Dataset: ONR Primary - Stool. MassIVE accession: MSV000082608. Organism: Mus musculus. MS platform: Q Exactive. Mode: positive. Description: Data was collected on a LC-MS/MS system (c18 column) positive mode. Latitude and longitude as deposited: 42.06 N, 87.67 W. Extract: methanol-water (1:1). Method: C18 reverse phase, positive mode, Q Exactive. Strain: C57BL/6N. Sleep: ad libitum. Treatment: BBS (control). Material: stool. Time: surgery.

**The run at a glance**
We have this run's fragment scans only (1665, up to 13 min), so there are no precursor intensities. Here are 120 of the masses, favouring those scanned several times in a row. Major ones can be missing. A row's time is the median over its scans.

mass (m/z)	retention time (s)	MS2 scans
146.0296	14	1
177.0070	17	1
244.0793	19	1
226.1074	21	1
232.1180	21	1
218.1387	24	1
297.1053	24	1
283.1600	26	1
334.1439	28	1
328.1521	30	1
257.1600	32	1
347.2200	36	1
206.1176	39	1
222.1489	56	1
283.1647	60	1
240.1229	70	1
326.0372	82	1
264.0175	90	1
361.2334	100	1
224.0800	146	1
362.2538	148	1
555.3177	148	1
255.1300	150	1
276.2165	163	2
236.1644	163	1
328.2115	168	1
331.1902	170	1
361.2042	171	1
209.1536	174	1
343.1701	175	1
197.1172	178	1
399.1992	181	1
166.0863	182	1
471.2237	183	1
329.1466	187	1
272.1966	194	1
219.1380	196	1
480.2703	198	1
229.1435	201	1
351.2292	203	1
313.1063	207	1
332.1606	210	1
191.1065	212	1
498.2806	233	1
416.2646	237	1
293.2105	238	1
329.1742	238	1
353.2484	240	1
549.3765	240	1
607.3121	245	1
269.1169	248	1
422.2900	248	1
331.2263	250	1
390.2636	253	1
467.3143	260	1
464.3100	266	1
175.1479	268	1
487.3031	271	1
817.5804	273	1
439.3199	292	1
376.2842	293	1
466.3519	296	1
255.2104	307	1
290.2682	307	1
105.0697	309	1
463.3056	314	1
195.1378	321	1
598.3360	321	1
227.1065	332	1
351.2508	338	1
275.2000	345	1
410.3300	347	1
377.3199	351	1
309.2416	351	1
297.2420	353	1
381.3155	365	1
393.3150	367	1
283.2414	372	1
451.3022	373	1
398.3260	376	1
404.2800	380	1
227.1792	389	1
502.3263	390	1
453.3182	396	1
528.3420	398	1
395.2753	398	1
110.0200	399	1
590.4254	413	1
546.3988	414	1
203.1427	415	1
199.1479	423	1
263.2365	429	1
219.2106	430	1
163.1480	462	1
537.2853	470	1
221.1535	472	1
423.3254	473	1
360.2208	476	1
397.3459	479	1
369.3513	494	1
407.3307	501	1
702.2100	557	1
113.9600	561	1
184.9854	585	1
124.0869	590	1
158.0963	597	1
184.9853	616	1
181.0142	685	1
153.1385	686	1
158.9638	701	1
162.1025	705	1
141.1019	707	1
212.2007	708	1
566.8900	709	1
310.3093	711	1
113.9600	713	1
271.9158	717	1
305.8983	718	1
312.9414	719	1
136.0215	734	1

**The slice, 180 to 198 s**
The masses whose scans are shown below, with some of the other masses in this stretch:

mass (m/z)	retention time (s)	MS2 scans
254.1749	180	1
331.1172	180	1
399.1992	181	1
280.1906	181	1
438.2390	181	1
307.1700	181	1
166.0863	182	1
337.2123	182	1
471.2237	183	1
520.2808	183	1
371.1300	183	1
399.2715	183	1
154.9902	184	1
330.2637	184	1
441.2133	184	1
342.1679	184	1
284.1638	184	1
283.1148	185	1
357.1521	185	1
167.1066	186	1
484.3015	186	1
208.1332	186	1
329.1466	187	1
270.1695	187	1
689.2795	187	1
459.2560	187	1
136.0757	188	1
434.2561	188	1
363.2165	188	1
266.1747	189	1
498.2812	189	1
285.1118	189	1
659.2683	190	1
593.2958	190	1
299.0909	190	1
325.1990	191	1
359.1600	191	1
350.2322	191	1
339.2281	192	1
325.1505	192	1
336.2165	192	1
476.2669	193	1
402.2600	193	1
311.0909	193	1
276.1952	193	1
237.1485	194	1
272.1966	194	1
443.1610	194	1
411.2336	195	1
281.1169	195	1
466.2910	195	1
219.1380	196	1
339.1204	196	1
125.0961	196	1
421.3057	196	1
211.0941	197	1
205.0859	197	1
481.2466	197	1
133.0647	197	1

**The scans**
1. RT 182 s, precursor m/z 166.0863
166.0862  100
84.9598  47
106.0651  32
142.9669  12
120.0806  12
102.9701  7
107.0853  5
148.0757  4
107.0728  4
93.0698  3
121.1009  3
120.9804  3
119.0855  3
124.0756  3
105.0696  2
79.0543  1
Ion C9H12NO2+, likely [M+H]+ of C9H11NO2; structure open.

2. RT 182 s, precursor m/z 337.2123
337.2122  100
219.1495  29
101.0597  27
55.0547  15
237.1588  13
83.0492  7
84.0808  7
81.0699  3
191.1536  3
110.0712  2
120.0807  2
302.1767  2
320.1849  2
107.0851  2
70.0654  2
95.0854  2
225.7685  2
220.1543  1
Tentative composition C18H29N2O4+. This scan alone may not settle the call.
Peaks:
  55.0547: C4H7+
  70.0654: C4H8N+
  81.0699: C6H9+
  83.0492: C5H7O+
  84.0808: C5H10N+
  95.0854: C7H11+
  101.0597: C5H9O2+
  107.0851: C8H11+
  120.0807: C8H10N+
  191.1536: C12H19N2+
  219.1495: C13H19N2O+
  237.1588: C13H21N2O2+
  320.1849: C18H26NO4+ loss of NH3
  337.2122: C18H29N2O4+ precursor

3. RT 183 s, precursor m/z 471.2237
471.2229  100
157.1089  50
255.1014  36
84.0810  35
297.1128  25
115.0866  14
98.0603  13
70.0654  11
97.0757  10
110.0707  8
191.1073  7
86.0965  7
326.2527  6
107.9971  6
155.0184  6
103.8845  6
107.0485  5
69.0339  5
Small ions: 115.0866 C5H11N2O+, 110.0707 C5H8N3+, 98.0603 C5H8NO+, 97.0757 C5H9N2+, 86.0965 C5H12N+, 84.0810 C5H10N+, 70.0654 C4H8N+, 69.0339 C4H5O+. Commonly read as 110.0707 (histidine immonium), 84.0810 (lysine or pipecolate immonium), 70.0654 (proline immonium), though other structures fit.

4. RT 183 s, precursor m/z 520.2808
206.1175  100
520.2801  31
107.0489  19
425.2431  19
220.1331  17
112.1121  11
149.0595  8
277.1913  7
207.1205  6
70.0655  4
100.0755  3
Tentative composition C30H38N3O5+. This scan alone may not settle the call.
Peaks:
  107.0489: C7H7O+
  112.1121: C7H14N+
  149.0595: C9H9O2+
  206.1175: C12H16NO2+
  220.1331: C13H18NO2+
  277.1913: C16H25N2O2+
  425.2431: C25H33N2O4+ loss of C5H5NO
  520.2801: C30H38N3O5+ precursor

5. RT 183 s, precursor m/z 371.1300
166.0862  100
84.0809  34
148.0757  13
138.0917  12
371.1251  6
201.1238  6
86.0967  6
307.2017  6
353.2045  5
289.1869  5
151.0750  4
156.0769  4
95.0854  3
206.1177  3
Small ions: 138.0917 C8H12NO+, 86.0967 C5H12N+, 84.0809 C5H10N+. Commonly read as 84.0809 (lysine or pipecolate immonium), though other structures fit.

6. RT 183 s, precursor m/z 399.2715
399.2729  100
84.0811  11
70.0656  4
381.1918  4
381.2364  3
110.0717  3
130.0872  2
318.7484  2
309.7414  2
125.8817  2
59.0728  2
Small ions: 84.0811 C5H10N+, 70.0656 C4H8N+. Commonly read as 84.0811 (lysine or pipecolate immonium), 70.0656 (proline immonium), though other structures fit.

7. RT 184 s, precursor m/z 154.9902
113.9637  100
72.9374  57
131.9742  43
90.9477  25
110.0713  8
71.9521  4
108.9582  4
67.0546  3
Likely inorganic or metal-containing ion.

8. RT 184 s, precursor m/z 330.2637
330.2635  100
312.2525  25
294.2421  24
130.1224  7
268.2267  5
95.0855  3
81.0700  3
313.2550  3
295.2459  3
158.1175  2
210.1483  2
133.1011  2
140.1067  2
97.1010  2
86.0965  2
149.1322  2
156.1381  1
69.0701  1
Ion C18H36NO4+, likely [M+H]+ of C18H35NO4; structure open.
Peaks:
  69.0701: C5H9+
  81.0700: C6H9+
  86.0965: C5H12N+
  95.0855: C7H11+
  97.1010: C7H13+
  130.1224: C7H16NO+
  133.1011: C10H13+
  140.1067: C8H14NO+
  149.1322: C11H17+
  156.1381: C9H18NO+
  158.1175: C8H16NO2+
  268.2267: C16H30NO2+ loss of C2H6O2
  294.2421: C18H32NO2+ loss of 2 H2O
  312.2525: C18H34NO3+ loss of H2O
  330.2635: C18H36NO4+ precursor

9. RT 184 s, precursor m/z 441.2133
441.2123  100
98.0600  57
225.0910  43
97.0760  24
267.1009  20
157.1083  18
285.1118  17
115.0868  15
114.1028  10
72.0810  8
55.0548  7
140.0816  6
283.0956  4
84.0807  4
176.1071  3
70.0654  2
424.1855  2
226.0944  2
Ion C23H29N4O5+, likely [M+H]+ of C23H28N4O5; structure open.
Ranked candidates for C23H28N4O5 [M+H]+:
  N=C(N)NCCCCNC(=O)C1c2cc(CCC(=O)O)ccc2OC1c1ccc(O)cc1 (in silico) 0.13
  N=C(N)NCCCCNC(=O)C1C(c2ccc(O)cc2)C(C(=O)O)C1c1ccc(O)cc1 (in silico) 0.03
  other 0.84
Peaks:
  55.0548: C4H7+
  72.0810: C4H10N+
  84.0807: C5H10N+
  97.0760: C5H9N2+
  98.0600: C5H8NO+
  114.1028: C5H12N3+
  115.0868: C5H11N2O+
  140.0816: C6H10N3O+
  157.1083: C6H13N4O+
  176.1071: C11H14NO+
  225.0910: C15H13O2+
  267.1009: C17H15O3+
  283.0956: C17H15O4+
  285.1118: C17H17O4+
  441.2123: C23H29N4O5+ precursor

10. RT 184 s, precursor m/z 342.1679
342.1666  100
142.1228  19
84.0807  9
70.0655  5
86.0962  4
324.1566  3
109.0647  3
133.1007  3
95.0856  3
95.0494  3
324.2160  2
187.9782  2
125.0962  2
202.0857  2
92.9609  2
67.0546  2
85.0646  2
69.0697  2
Tentative composition C18H25NNaO4+. This scan alone may not settle the call.
Peaks:
  67.0546: C5H7+
  69.0697: C5H9+
  70.0655: C4H8N+
  84.0807: C5H10N+
  85.0646: C5H9O+
  86.0962: C5H12N+
  95.0494: C6H7O+
  95.0856: C7H11+
  109.0647: C7H9O+
  125.0962: C8H13O+
  133.1007: C10H13+
  142.1228: C8H16NO+
  202.0857: C12H12NO2+
  324.1566: C18H23NNaO3+ loss of H2O
  342.1666: C18H25NNaO4+ precursor

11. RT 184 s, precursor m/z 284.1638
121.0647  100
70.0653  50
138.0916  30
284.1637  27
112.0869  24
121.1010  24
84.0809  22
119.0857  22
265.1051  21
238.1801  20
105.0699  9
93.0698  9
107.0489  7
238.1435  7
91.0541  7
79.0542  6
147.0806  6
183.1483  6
Tentatively the lipid FA 10:4 amide of tyramine (C18H21NO2, [M+H]+).
Peaks:
  70.0653: C4H8N+
  79.0542: C6H7+
  84.0809: C5H10N+
  91.0541: C7H7+
  93.0698: C7H9+
  105.0699: C8H9+
  107.0489: C7H7O+
  119.0857: C9H11+
  121.0647: C8H9O+
  121.1010: C9H13+
  138.0916: C8H12NO+
  147.0806: C10H11O+
  284.1637: C18H22NO2+ precursor

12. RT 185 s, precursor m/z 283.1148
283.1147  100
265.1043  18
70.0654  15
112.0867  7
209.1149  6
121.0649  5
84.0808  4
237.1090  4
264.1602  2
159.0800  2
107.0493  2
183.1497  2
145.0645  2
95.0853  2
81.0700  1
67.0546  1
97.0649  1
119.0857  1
Losses from the precursor: H2O to 265.1043, CH2O2 to 237.1090, C2H2O3 to 209.1149. Tentative formulas, best first: C10H15N6O4+, score 0.84. Top candidate: [M+H]+ of C10H14N6O4. Assuming C10H15N6O4+: assigned ions: 265.1043 C10H13N6O3+, 237.1090 C9H13N6O2+, 209.1149 C8H13N6O+, 112.0867 C5H10N3+, 97.0649 C6H9O+, 84.0808 C5H10N+, 81.0700 C6H9+, 70.0654 C4H8N+, 67.0546 C5H7+.

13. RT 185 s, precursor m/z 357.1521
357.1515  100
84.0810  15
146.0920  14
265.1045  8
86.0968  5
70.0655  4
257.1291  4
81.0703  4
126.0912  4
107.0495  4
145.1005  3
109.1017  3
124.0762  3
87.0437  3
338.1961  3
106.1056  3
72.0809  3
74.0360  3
Small ions: 146.0920 C5H12N3O2+, 145.1005 C11H13+, 126.0912 C7H12NO+, 124.0762 C7H10NO+, 109.1017 C8H13+, 107.0495 C7H7O+, 87.0437 C4H7O2+, 86.0968 C5H12N+, 84.0810 C5H10N+, 81.0703 C6H9+, 72.0809 C4H10N+, 70.0655 C4H8N+. Commonly read as 86.0968 (leucine or isoleucine immonium), 84.0810 (lysine or pipecolate immonium), 70.0655 (proline immonium), though other structures fit.

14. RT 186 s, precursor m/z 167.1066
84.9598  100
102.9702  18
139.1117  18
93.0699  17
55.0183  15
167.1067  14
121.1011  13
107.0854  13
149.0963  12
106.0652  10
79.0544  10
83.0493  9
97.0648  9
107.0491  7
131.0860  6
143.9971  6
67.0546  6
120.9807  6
Composition C10H15O2+; not identified further. Much of the strong signal is not assigned to this ion.

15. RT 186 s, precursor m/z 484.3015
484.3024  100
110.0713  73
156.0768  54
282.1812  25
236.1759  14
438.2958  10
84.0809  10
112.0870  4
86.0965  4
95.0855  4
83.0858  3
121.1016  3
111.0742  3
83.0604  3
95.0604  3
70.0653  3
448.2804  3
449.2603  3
Tentative composition C24H42N3O7+.
Peaks:
  70.0653: C4H8N+
  83.0604: C4H7N2+
  83.0858: C6H11+
  84.0809: C5H10N+
  86.0965: C5H12N+
  95.0604: C5H7N2+
  95.0855: C7H11+
  110.0713: C5H8N3+
  112.0870: C5H10N3+
  121.1016: C9H13+
  156.0768: C6H10N3O2+
  236.1759: C13H22N3O+
  282.1812: C14H24N3O3+
  438.2958: C23H40N3O5+ loss of CH2O2
  484.3024: C24H42N3O7+ precursor

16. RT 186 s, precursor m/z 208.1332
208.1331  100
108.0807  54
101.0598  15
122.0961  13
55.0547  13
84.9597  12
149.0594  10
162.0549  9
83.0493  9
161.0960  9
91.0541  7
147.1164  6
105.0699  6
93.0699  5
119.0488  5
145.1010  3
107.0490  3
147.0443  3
Composition C12H18NO2+; not identified further.
Peaks:
  55.0547: C4H7+
  83.0493: C5H7O+
  91.0541: C7H7+
  93.0699: C7H9+
  101.0598: C5H9O2+
  105.0699: C8H9+
  107.0490: C7H7O+
  108.0807: C7H10N+
  119.0488: C8H7O+ loss of C4H11NO
  122.0961: C8H12N+ loss of C4H6O2
  145.1010: C11H13+ loss of CH5NO2
  147.1164: C11H15+ loss of CH3NO2
  149.0594: C9H9O2+ loss of C3H9N
  161.0960: C11H13O+ loss of CH5NO
  208.1331: C12H18NO2+ precursor

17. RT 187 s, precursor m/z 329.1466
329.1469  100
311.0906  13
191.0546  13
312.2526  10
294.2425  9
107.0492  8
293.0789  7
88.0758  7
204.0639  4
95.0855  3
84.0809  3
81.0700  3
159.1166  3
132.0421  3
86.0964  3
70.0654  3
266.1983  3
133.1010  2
Tentative composition C16H22N2NaO4+. This ion alone may not settle the call.
Peaks:
  70.0654: C4H8N+
  81.0700: C6H9+
  84.0809: C5H10N+
  86.0964: C5H12N+
  88.0758: C4H10NO+
  95.0855: C7H11+
  107.0492: C7H7O+
  132.0421: C6H7NNaO+
  133.1010: C10H13+
  159.1166: C12H15+
  191.0546: C8H10NNaO3+•
  204.0639: C9H11NNaO3+
  329.1469: C16H22N2NaO4+ precursor

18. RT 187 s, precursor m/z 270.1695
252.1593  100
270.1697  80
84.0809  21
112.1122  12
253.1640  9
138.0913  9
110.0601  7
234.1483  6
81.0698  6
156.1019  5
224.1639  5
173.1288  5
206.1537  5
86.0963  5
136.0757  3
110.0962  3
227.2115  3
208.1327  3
Composition C14H24NO4+; not identified further.
Ranked candidates for C14H23NO4 [M+H]+:
  O=C(O)CCCCCCCC(=O)C=CC=NCCO 0.14
  CCCCCCCC(O)=C1C(=O)C(CCO)N=C1O (in silico) 0.03
  other 0.83
Peaks:
  81.0698: C6H9+
  84.0809: C5H10N+
  86.0963: C5H12N+
  110.0601: C6H8NO+
  112.1122: C7H14N+
  138.0913: C8H12NO+
  156.1019: C8H14NO2+
  206.1537: C13H20NO+ loss of CH2O2 + H2O
  224.1639: C13H22NO2+ loss of CH2O2
  234.1483: C14H20NO2+ loss of 2 H2O
  252.1593: C14H22NO3+ loss of H2O
  270.1697: C14H24NO4+ precursor

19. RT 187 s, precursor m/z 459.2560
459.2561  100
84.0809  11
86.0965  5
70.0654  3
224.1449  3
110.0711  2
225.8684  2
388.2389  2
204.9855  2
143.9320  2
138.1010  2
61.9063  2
Tentative composition C28H32FN4O+. This scan alone may not settle the call.
Ranked candidates for C28H31FN4O [M+H]+:
  CCC(c1nc2ccc(C#CC3CN(C4CCC4)C3)cc2n1-c1c(F)cccc1C=O)N(C)C 0.16
  other 0.84
Peaks:
  70.0654: C4H8N+
  84.0809: C5H10N+
  86.0965: C5H12N+
  110.0711: C5H8N3+
  224.1449: C13H19FNO+
  388.2389: C25H30N3O+ loss of C3H2FN
  459.2561: C28H32FN4O+ precursor

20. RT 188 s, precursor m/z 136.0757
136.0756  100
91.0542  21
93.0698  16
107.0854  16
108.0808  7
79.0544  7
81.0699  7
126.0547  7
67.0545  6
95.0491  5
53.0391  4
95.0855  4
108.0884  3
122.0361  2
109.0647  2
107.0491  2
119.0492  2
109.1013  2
Composition C8H10NO+; not identified further.
Peaks:
  53.0391: C4H5+ loss of C4H5NO
  67.0545: C5H7+ loss of C3H3NO
  79.0544: C6H7+ loss of C2H3NO
  81.0699: C6H9+ loss of C2HNO
  91.0542: C7H7+ loss of CH3NO
  93.0698: C7H9+ loss of HNCO
  95.0491: C6H7O+ loss of C2H3N
  107.0491: C7H7O+ loss of CH3N
  108.0808: C7H10N+ loss of CO
  109.0647: C7H9O+ loss of HCN
  119.0492: C8H7O+ loss of NH3
  136.0756: C8H10NO+ precursor

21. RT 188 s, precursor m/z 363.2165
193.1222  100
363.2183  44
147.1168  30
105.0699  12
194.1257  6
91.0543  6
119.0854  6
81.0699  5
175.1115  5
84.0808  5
Ion C21H31O5+, likely [M+H]+ of C21H30O5; structure open.
Peaks:
  81.0699: C6H9+
  91.0543: C7H7+
  105.0699: C8H9+
  119.0854: C9H11+
  147.1168: C11H15+
  175.1115: C12H15O+
  193.1222: C12H17O2+
  363.2183: C21H31O5+ precursor

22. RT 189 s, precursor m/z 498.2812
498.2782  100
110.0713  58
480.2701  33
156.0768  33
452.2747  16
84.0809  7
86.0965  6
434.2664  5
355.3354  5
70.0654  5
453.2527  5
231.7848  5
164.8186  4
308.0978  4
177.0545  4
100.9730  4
Losses from the precursor: H2O to 480.2701. Small ions: 156.0768 C6H10N3O2+, 110.0713 C5H8N3+, 86.0965 C5H12N+, 84.0809 C5H10N+, 70.0654 C4H8N+. Commonly read as 110.0713 (histidine immonium), though other structures fit. Tentative formulas, best first: C24H40N3O8+, score 0.48.

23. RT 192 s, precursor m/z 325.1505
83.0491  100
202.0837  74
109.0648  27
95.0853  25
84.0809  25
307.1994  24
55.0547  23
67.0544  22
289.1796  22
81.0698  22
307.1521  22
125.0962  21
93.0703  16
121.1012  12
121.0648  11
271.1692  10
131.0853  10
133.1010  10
Small ions: 133.1010 C10H13+, 131.0853 C10H11+, 125.0962 C8H13O+, 121.1012 C9H13+, 121.0648 C8H9O+, 109.0648 C7H9O+, 95.0853 C7H11+, 93.0703 C7H9+, 84.0809 C5H10N+, 83.0491 C5H7O+, 81.0698 C6H9+, 67.0544 C5H7+, 55.0547 C4H7+. Commonly read as 84.0809 (lysine or pipecolate immonium), though other structures fit. Tentative formulas, best first: C14H21N4O5+, score 0.12.

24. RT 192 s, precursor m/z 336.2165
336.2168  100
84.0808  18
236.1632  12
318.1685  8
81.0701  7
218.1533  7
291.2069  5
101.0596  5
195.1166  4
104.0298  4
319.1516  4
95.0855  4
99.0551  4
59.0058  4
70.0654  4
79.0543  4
Tentative composition C19H30NO4+.
Ranked candidates:
  cinnabaramide E, CCCCCCC1C(O)=NC(C(=O)O)(C(O)C2C=CCCC2)C1(C)O as [M+H-H2O]+ 0.08
  COc1ccc(C(CO)C2CCCCN2C(=O)OC(C)(C)C)cc1 as [M+H]+ 0.06
  CCOC(=O)OC1(c2cccc(OC(C)C)c2)CCN(C)CC1C as [M+H]+ 0.04
  COc1cccc(C2CCN(C(=O)OC(C)(C)C)C(C)C2CO)c1 as [M+H]+ 0.03
  other 0.79
Peaks:
  70.0654: C4H8N+
  79.0543: C6H7+
  81.0701: C6H9+
  84.0808: C5H10N+
  95.0855: C7H11+
  101.0596: C5H9O2+
  218.1533: C14H20NO+
  336.2168: C19H30NO4+ precursor

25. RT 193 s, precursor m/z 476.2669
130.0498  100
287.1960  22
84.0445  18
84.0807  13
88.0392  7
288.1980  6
Small ions: 130.0498 C5H8NO3+, 88.0392 C3H6NO2+, 84.0807 C5H10N+, 84.0445 C4H6NO+. Commonly read as 84.0445 (glutamate or glutamine fragment), though other structures fit. Tentative formulas, best first: C23H42NO7S+, score 0.33.

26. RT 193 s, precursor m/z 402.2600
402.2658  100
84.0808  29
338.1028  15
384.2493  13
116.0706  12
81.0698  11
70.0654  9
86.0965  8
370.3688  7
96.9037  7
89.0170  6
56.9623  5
Losses from the precursor: H2O to 384.2493. Small ions: 116.0706 C5H10NO2+, 86.0965 C5H12N+, 84.0808 C5H10N+, 81.0698 C6H9+, 70.0654 C4H8N+. Commonly read as 86.0965 (leucine or isoleucine immonium), 84.0808 (lysine or pipecolate immonium), 70.0654 (proline immonium), though other structures fit.

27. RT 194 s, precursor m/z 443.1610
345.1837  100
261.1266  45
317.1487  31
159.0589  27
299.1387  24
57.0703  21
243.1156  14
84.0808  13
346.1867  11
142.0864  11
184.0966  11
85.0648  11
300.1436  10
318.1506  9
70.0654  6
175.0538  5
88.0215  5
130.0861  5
Ion C16H32N2O8PS+, likely [M+H]+ of C16H31N2O8PS; structure open.
Peaks:
  57.0703: C4H9+
  70.0654: C4H8N+
  84.0808: C5H10N+
  85.0648: C5H9O+
  88.0215: C3H6NS+
  130.0861: C6H12NO2+
  142.0864: C7H12NO2+
  159.0589: C6H11N2OS+
  184.0966: C9H14NO3+
  243.1156: C11H19N2O2S+
  261.1266: C11H21N2O3S+
  345.1837: C16H29N2O4S+ loss of H3PO4

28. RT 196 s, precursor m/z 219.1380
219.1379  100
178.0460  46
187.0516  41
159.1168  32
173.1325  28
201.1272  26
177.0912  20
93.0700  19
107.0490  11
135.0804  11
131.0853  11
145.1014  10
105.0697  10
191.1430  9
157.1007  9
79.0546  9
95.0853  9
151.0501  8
Composition C14H19O2+; not identified further.
Peaks:
  79.0546: C6H7+
  93.0700: C7H9+
  95.0853: C7H11+
  105.0697: C8H9+
  107.0490: C7H7O+
  131.0853: C10H11+ loss of C4H8O2
  135.0804: C9H11O+ loss of C5H8O
  145.1014: C11H13+ loss of C3H6O2
  157.1007: C12H13+ loss of C2H6O2
  159.1168: C12H15+ loss of C2H4O2
  173.1325: C13H17+ loss of CH2O2
  177.0912: C11H13O2+ loss of C3H6
  191.1430: C13H19O+ loss of CO
  201.1272: C14H17O+ loss of H2O
  219.1379: C14H19O2+ precursor

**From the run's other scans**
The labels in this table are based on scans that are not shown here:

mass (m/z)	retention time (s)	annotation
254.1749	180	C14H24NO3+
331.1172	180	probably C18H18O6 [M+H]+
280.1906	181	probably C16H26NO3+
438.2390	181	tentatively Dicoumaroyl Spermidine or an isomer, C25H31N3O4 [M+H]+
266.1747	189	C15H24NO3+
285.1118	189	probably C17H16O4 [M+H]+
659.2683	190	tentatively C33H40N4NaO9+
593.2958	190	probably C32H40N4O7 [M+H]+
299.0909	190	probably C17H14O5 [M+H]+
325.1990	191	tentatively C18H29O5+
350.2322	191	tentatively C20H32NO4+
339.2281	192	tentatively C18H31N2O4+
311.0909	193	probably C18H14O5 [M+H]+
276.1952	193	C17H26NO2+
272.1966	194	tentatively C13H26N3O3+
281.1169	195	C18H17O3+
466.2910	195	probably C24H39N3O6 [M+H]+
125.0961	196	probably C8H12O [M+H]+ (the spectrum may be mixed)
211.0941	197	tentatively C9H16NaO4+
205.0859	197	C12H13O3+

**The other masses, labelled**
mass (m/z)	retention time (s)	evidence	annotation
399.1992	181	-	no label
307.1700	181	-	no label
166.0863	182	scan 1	probably C9H11NO2 [M+H]+
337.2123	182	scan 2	tentatively C18H29N2O4+
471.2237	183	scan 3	no label
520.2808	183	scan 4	tentatively C30H38N3O5+
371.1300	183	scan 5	no label
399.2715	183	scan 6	no label
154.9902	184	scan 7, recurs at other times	probably an inorganic or metal-containing ion (perhaps background, or a peak's tail)
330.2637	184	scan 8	probably C18H35NO4 [M+H]+
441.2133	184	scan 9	probably C23H28N4O5 [M+H]+
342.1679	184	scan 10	tentatively C18H25NNaO4+
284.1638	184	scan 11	tentatively FA 10:4 amide of tyramine, C18H21NO2 [M+H]+
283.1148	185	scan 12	no label
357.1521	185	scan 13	no label
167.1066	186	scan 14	probably C10H15O2+ (the spectrum may be mixed)
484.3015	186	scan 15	tentatively C24H42N3O7+
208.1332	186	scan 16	C12H18NO2+
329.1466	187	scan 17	tentatively C16H22N2NaO4+
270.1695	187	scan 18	C14H24NO4+
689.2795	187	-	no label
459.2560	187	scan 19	tentatively C28H32FN4O+
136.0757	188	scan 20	C8H10NO+
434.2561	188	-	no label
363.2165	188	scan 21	probably C21H30O5 [M+H]+
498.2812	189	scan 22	no label
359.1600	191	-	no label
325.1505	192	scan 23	no label
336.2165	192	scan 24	tentatively C19H30NO4+
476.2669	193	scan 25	no label
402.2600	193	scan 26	no label
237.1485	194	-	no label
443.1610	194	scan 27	probably C16H31N2O8PS [M+H]+
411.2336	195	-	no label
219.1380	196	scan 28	C14H19O2+
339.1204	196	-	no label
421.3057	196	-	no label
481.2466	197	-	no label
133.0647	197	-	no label